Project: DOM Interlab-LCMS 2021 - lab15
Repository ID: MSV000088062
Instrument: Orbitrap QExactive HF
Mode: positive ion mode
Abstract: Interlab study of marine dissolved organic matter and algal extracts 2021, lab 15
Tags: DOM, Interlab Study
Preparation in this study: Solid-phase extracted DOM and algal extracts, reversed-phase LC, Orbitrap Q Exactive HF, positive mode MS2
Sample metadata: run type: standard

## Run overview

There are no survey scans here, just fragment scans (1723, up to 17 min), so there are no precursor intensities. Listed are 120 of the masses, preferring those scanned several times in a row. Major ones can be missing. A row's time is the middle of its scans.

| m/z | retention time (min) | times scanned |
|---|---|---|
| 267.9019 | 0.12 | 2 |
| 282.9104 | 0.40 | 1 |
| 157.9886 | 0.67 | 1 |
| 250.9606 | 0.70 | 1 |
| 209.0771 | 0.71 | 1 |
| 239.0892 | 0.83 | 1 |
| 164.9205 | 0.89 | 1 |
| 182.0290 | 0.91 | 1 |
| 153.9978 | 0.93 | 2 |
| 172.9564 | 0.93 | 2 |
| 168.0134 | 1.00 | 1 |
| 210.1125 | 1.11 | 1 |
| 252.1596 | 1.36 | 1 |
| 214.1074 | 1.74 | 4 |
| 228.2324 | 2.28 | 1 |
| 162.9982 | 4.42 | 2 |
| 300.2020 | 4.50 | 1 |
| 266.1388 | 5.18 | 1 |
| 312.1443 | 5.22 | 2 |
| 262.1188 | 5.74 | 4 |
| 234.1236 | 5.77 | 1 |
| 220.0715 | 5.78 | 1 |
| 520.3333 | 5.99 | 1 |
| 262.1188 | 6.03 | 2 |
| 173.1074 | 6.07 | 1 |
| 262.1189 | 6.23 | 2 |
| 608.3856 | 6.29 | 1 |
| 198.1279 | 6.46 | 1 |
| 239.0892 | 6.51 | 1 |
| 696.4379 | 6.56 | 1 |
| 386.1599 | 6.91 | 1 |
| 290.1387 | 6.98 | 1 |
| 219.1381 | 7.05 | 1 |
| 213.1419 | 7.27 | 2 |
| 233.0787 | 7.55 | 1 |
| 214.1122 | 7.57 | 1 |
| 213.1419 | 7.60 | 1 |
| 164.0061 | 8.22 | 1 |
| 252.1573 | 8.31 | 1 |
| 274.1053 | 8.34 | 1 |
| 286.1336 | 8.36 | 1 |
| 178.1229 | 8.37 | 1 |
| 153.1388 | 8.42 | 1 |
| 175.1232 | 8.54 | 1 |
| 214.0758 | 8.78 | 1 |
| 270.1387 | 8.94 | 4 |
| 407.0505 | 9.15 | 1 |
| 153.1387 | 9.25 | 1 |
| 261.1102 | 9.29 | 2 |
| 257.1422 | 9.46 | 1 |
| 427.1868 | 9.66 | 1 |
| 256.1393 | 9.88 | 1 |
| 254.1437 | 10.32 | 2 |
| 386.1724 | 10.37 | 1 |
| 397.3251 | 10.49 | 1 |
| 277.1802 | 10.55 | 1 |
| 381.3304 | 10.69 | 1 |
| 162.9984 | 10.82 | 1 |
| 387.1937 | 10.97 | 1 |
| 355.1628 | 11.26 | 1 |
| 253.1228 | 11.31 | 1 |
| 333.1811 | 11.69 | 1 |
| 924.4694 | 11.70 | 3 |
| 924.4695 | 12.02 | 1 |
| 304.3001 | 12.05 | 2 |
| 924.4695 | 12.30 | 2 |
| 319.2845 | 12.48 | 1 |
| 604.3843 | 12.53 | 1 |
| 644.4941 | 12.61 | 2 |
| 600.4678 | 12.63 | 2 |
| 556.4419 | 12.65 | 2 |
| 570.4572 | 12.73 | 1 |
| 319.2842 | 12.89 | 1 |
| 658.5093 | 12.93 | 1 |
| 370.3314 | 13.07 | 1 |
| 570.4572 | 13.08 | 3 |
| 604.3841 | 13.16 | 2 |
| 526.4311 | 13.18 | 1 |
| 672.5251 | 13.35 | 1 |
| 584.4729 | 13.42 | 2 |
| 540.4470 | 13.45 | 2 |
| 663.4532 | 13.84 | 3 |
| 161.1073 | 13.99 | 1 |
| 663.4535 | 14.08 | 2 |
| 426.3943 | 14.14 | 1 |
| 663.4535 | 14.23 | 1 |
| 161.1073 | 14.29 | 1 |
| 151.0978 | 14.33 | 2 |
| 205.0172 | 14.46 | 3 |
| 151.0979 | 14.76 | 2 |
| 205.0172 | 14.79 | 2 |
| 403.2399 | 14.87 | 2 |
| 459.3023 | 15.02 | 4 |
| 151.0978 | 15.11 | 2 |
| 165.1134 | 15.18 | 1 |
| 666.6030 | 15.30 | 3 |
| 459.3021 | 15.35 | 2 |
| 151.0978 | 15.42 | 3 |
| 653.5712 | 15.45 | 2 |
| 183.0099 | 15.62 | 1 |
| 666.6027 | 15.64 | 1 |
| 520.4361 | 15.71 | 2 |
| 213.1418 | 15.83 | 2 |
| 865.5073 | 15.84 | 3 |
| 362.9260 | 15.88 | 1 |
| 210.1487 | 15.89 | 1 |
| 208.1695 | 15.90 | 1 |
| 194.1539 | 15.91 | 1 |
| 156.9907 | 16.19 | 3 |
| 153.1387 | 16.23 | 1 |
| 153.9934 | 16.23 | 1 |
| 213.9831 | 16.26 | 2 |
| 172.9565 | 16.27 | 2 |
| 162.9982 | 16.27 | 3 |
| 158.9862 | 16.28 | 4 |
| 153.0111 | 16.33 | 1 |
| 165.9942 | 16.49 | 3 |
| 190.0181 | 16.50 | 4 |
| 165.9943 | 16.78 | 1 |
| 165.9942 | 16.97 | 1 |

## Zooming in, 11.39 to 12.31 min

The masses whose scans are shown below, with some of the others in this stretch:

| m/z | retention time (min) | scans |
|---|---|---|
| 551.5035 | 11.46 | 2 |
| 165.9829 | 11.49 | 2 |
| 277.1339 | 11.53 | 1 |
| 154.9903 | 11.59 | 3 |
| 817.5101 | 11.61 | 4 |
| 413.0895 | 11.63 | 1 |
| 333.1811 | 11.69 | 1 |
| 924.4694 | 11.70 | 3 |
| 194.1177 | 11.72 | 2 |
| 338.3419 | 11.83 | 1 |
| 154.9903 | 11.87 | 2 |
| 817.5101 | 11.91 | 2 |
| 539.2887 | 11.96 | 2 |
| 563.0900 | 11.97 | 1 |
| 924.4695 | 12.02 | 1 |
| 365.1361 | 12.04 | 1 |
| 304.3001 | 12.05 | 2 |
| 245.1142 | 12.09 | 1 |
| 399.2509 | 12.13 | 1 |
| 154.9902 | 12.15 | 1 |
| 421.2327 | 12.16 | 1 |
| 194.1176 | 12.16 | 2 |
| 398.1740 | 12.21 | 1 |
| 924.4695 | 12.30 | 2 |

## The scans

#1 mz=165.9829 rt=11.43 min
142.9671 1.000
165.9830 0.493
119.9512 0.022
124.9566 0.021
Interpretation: Reads as inorganic or metal-containing ion. A better scan would help confirm this.

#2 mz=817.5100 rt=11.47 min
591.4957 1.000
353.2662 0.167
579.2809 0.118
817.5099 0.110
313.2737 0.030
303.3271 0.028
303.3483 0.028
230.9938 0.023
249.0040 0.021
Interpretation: A weak lead: SQDG 32:0, C41H78O12S, [M+Na]+.

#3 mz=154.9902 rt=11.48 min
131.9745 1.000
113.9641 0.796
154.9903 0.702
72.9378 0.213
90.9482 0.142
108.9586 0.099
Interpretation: Reads as inorganic or metal-containing ion.

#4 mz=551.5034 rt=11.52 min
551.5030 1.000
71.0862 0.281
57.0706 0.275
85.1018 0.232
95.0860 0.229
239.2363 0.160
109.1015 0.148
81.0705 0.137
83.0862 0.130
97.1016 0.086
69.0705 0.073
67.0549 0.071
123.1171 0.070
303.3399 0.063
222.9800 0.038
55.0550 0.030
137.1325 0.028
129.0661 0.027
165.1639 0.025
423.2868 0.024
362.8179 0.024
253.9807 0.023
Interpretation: Best ion formula, uncertain: C35H67O4+.
Peaks:
  m/z 55.0550 C4H7+
  m/z 57.0706 C4H9+
  m/z 67.0549 C5H7+
  m/z 69.0705 C5H9+
  m/z 71.0862 C5H11+
  m/z 81.0705 C6H9+
  m/z 83.0862 C6H11+
  m/z 85.1018 C6H13+
  m/z 95.0860 C7H11+
  m/z 97.1016 C7H13+
  m/z 109.1015 C8H13+
  m/z 123.1171 C9H15+
  m/z 137.1325 C10H17+
  m/z 165.1639 C12H21+
  m/z 551.5030 precursor

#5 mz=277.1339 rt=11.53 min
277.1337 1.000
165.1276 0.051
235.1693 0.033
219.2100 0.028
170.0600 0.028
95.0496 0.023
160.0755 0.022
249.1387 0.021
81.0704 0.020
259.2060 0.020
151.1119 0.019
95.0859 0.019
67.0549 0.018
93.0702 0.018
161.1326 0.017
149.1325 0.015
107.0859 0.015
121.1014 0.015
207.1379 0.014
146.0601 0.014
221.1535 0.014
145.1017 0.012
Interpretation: Fragments with one fitting formula: 161.1326 C12H17+, 149.1325 C11H17+, 145.1017 C11H13+, 121.1014 C9H13+, 107.0859 C8H11+, 95.0859 C7H11+, 93.0702 C7H9+, 81.0704 C6H9+, 67.0549 C5H7+.

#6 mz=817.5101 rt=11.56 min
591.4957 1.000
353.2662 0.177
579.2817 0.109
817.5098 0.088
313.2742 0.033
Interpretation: A weak lead: SQDG 32:0, C41H78O12S, [M+Na]+.
Peaks:
  m/z 579.2817 C25H48NaO11S+
  m/z 817.5098 precursor

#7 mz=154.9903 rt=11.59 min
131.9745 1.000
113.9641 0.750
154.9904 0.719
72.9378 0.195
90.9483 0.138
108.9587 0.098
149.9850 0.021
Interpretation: Reads as inorganic or metal-containing ion.

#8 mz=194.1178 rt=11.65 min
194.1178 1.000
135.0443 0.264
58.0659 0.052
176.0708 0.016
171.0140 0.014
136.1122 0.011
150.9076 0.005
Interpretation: Tentatively (4-carboxyphenyl)methyl-trimethylazanium, C[N+](C)(C)Cc1ccc(C(=O)O)cc1 or a related isomer (C11H16NO2, [M]+).
Possible structures for C11H16NO2 [M]+ (probability):
  (4-carboxyphenyl)methyl-trimethylazanium, C[N+](C)(C)Cc1ccc(C(=O)O)cc1 (34%)
  (3-carboxyphenyl)methyl-trimethylazanium, C[N+](C)(C)Cc1cccc(C(=O)O)c1 (6%)
  something else (60%)
Peaks:
  m/z 58.0659 C3H8N+
  m/z 135.0443 C8H7O2+ (C3H9N lost)
  m/z 136.1122 C9H14N+ (C2H2O2 lost)
  m/z 194.1178 precursor

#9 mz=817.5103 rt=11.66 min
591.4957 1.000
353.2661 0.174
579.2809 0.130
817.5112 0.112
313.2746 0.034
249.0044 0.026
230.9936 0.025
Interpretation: A weak lead: SQDG 32:0, C41H78O12S, [M+Na]+.

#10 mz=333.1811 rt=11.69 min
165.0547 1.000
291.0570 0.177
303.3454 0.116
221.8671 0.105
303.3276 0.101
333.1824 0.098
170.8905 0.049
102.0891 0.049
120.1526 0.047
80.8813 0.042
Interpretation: [M+H]+ of C18H24N2O4; best candidate, uncertain: Isoxaben, CCC(C)(CC)c1cc(NC(=O)c2c(OC)cccc2OC)on1.
Possible structures for C18H24N2O4 [M+H]+ (probability):
  Isoxaben, CCC(C)(CC)c1cc(NC(=O)c2c(OC)cccc2OC)on1 (64%)
  something else (36%)
Peaks:
  m/z 165.0547 C9H9O3+
  m/z 333.1824 precursor

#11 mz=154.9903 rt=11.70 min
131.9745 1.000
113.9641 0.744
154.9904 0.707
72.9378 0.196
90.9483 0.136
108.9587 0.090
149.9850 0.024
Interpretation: Reads as inorganic or metal-containing ion.

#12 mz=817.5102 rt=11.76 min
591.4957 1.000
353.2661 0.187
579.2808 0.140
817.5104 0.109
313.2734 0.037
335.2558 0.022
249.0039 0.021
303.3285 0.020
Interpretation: A weak lead: SQDG 32:0, C41H78O12S, [M+Na]+.

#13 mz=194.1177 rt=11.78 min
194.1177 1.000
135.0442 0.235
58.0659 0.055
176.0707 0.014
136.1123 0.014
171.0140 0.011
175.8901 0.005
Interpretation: Tentatively (4-carboxyphenyl)methyl-trimethylazanium, C[N+](C)(C)Cc1ccc(C(=O)O)cc1 or a related isomer (C11H16NO2, [M]+).
Possible structures for C11H16NO2 [M]+ (probability):
  (4-carboxyphenyl)methyl-trimethylazanium, C[N+](C)(C)Cc1ccc(C(=O)O)cc1 (34%)
  (3-carboxyphenyl)methyl-trimethylazanium, C[N+](C)(C)Cc1cccc(C(=O)O)c1 (6%)
  something else (60%)
Peaks:
  m/z 58.0659 C3H8N+
  m/z 135.0442 C8H7O2+ (C3H9N lost)
  m/z 136.1123 C9H14N+ (C2H2O2 lost)
  m/z 194.1177 precursor

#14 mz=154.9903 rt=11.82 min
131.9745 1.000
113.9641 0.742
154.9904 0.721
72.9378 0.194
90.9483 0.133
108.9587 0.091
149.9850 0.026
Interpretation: Reads as inorganic or metal-containing ion.

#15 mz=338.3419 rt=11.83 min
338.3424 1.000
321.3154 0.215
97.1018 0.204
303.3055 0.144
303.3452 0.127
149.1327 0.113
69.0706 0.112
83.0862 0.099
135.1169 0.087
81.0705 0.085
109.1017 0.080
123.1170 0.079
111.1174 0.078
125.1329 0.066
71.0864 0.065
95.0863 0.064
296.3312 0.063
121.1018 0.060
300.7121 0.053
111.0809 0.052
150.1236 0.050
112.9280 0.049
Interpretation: Ion C22H44NO+, likely [M+H]+ of C22H43NO; structure open.
Peaks:
  m/z 69.0706 C5H9+
  m/z 71.0864 C5H11+
  m/z 81.0705 C6H9+
  m/z 83.0862 C6H11+
  m/z 95.0863 C7H11+
  m/z 97.1018 C7H13+
  m/z 109.1017 C8H13+
  m/z 111.0809 C7H11O+
  m/z 111.1174 C8H15+
  m/z 121.1018 C9H13+
  m/z 123.1170 C9H15+
  m/z 125.1329 C9H17+
  m/z 135.1169 C10H15+
  m/z 149.1327 C11H17+
  m/z 296.3312 C20H42N+ (C2H2O lost)
  m/z 303.3055 C22H39+ (H2O + NH3 lost)
  m/z 321.3154 C22H41O+ (NH3 lost)
  m/z 338.3424 precursor

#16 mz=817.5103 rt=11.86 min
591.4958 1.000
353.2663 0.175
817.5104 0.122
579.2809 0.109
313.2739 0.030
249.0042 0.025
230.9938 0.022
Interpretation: A weak lead: SQDG 32:0, C41H78O12S, [M+Na]+.
Peaks:
  m/z 353.2663 C19H38NaO4+
  m/z 817.5104 precursor

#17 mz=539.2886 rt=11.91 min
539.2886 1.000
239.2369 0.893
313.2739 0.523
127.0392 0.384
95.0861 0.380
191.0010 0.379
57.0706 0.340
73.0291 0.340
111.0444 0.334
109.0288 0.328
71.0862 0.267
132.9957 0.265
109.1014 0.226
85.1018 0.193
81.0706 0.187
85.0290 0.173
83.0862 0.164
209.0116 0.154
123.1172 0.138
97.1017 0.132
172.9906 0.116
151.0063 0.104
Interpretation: Best ion formula, uncertain: C25H47O10S+.
Peaks:
  m/z 57.0706 C4H9+
  m/z 71.0862 C5H11+
  m/z 73.0291 C3H5O2+
  m/z 81.0706 C6H9+
  m/z 83.0862 C6H11+
  m/z 85.0290 C4H5O2+
  m/z 85.1018 C6H13+
  m/z 95.0861 C7H11+
  m/z 97.1017 C7H13+
  m/z 109.0288 C6H5O2+
  m/z 109.1014 C8H13+
  m/z 111.0444 C6H7O2+
  m/z 123.1172 C9H15+
  m/z 127.0392 C6H7O3+
  m/z 132.9957 C4H5O3S+
  m/z 151.0063 C4H7O4S+
  m/z 172.9906 C6H5O4S+
  m/z 191.0010 C6H7O5S+
  m/z 209.0116 C6H9O6S+
  m/z 313.2739 C19H37O3+
  m/z 539.2886 precursor

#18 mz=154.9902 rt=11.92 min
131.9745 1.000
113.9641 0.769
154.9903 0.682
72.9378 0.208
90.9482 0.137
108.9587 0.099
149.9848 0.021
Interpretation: Reads as inorganic or metal-containing ion.

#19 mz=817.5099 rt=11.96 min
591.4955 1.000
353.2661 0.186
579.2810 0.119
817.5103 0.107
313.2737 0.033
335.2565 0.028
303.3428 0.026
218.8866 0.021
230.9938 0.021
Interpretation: A weak lead: SQDG 32:0, C41H78O12S, [M+Na]+.
Peaks:
  m/z 579.2810 C25H48NaO11S+
  m/z 817.5103 precursor

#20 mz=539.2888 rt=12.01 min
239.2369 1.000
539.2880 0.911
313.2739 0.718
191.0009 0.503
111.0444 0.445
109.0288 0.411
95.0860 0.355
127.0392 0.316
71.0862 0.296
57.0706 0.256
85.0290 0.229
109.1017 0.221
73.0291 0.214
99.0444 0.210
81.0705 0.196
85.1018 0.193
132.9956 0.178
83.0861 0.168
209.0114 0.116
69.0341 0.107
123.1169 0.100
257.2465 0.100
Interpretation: Fragments with one fitting formula: 127.0392 C6H7O3+, 123.1169 C9H15+, 111.0444 C6H7O2+, 109.1017 C8H13+, 109.0288 C6H5O2+, 99.0444 C5H7O2+, 95.0860 C7H11+, 85.1018 C6H13+, 85.0290 C4H5O2+, 83.0861 C6H11+, 81.0705 C6H9+, 73.0291 C3H5O2+, 71.0862 C5H11+, 69.0341 C4H5O+, 57.0706 C4H9+.

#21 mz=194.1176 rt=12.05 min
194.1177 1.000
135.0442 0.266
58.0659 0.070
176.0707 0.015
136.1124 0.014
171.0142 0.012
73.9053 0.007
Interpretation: Tentatively (4-carboxyphenyl)methyl-trimethylazanium, C[N+](C)(C)Cc1ccc(C(=O)O)cc1 or a related isomer (C11H16NO2, [M]+).
Possible structures for C11H16NO2 [M]+ (probability):
  (4-carboxyphenyl)methyl-trimethylazanium, C[N+](C)(C)Cc1ccc(C(=O)O)cc1 (34%)
  (3-carboxyphenyl)methyl-trimethylazanium, C[N+](C)(C)Cc1cccc(C(=O)O)c1 (6%)
  something else (60%)
Peaks:
  m/z 58.0659 C3H8N+
  m/z 135.0442 C8H7O2+ (C3H9N lost)
  m/z 136.1124 C9H14N+ (C2H2O2 lost)
  m/z 194.1177 precursor

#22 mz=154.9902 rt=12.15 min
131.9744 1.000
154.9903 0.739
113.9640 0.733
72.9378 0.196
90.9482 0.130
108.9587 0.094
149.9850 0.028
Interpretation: Reads as inorganic or metal-containing ion.

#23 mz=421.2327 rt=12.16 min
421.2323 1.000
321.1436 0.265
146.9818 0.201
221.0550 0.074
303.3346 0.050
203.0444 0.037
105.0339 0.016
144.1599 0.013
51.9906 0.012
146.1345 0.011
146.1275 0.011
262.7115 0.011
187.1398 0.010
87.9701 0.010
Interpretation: Ion C18H39NaO7P+, likely [M+Na]+ of C18H39O7P; structure open.

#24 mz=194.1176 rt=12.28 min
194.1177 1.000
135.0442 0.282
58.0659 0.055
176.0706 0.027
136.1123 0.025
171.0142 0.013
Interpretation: Tentatively (4-carboxyphenyl)methyl-trimethylazanium, C[N+](C)(C)Cc1ccc(C(=O)O)cc1 or a related isomer (C11H16NO2, [M]+).
Possible structures for C11H16NO2 [M]+ (probability):
  (4-carboxyphenyl)methyl-trimethylazanium, C[N+](C)(C)Cc1ccc(C(=O)O)cc1 (34%)
  (3-carboxyphenyl)methyl-trimethylazanium, C[N+](C)(C)Cc1cccc(C(=O)O)c1 (6%)
  something else (60%)
Peaks:
  m/z 58.0659 C3H8N+
  m/z 135.0442 C8H7O2+ (C3H9N lost)
  m/z 136.1123 C9H14N+ (C2H2O2 lost)
  m/z 194.1177 precursor

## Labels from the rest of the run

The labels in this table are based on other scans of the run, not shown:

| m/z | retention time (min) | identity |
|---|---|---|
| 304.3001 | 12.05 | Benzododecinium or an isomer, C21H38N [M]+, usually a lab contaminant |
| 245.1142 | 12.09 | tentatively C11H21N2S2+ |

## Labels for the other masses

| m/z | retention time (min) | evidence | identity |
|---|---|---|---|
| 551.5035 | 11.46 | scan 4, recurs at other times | tentatively C35H67O4+ (perhaps background, or a peak's tail) |
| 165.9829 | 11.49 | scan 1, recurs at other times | probably an inorganic or metal-containing ion (perhaps background, or a peak's tail) |
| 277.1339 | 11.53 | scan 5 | unassigned |
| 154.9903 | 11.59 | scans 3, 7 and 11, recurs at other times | probably an inorganic or metal-containing ion (perhaps background, or a peak's tail) |
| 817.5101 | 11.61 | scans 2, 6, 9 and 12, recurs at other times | tentatively SQDG 32:0, C41H78O12S [M+Na]+ (perhaps background, or a peak's tail) |
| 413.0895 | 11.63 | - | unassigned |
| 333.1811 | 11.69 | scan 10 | tentatively Isoxaben, C18H24N2O4 [M+H]+ |
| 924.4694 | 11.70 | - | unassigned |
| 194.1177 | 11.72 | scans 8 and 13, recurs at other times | tentatively (4-carboxyphenyl)methyl-trimethylazanium or an isomer, C11H16NO2 [M]+, usually a lab contaminant (perhaps background, or a peak's tail) |
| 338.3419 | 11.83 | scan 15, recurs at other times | probably C22H43NO [M+H]+ (perhaps background, or a peak's tail) |
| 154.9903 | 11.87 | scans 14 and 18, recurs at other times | probably an inorganic or metal-containing ion (perhaps background, or a peak's tail) |
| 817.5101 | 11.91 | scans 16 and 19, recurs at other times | tentatively SQDG 32:0, C41H78O12S [M+Na]+ (perhaps background, or a peak's tail) |
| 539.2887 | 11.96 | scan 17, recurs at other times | tentatively C25H47O10S+ (perhaps background, or a peak's tail) |
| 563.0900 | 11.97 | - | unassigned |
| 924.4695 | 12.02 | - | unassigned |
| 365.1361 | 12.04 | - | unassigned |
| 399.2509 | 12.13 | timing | probably [M+H]+ of the molecule that gives 421.2327 (C18H39O7P) |
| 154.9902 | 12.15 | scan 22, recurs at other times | probably an inorganic or metal-containing ion (perhaps background, or a peak's tail) |
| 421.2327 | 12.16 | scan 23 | probably C18H39O7P [M+Na]+ |
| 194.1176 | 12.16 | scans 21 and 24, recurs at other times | tentatively (4-carboxyphenyl)methyl-trimethylazanium or an isomer, C11H16NO2 [M]+, usually a lab contaminant (perhaps background, or a peak's tail) |
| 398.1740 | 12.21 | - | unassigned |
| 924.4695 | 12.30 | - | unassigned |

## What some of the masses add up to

- At 12.16 min, 2 masses probably come from one molecule, C18H39O7P: 421.2327 [M+Na]+ and 399.2509 [M+H]+.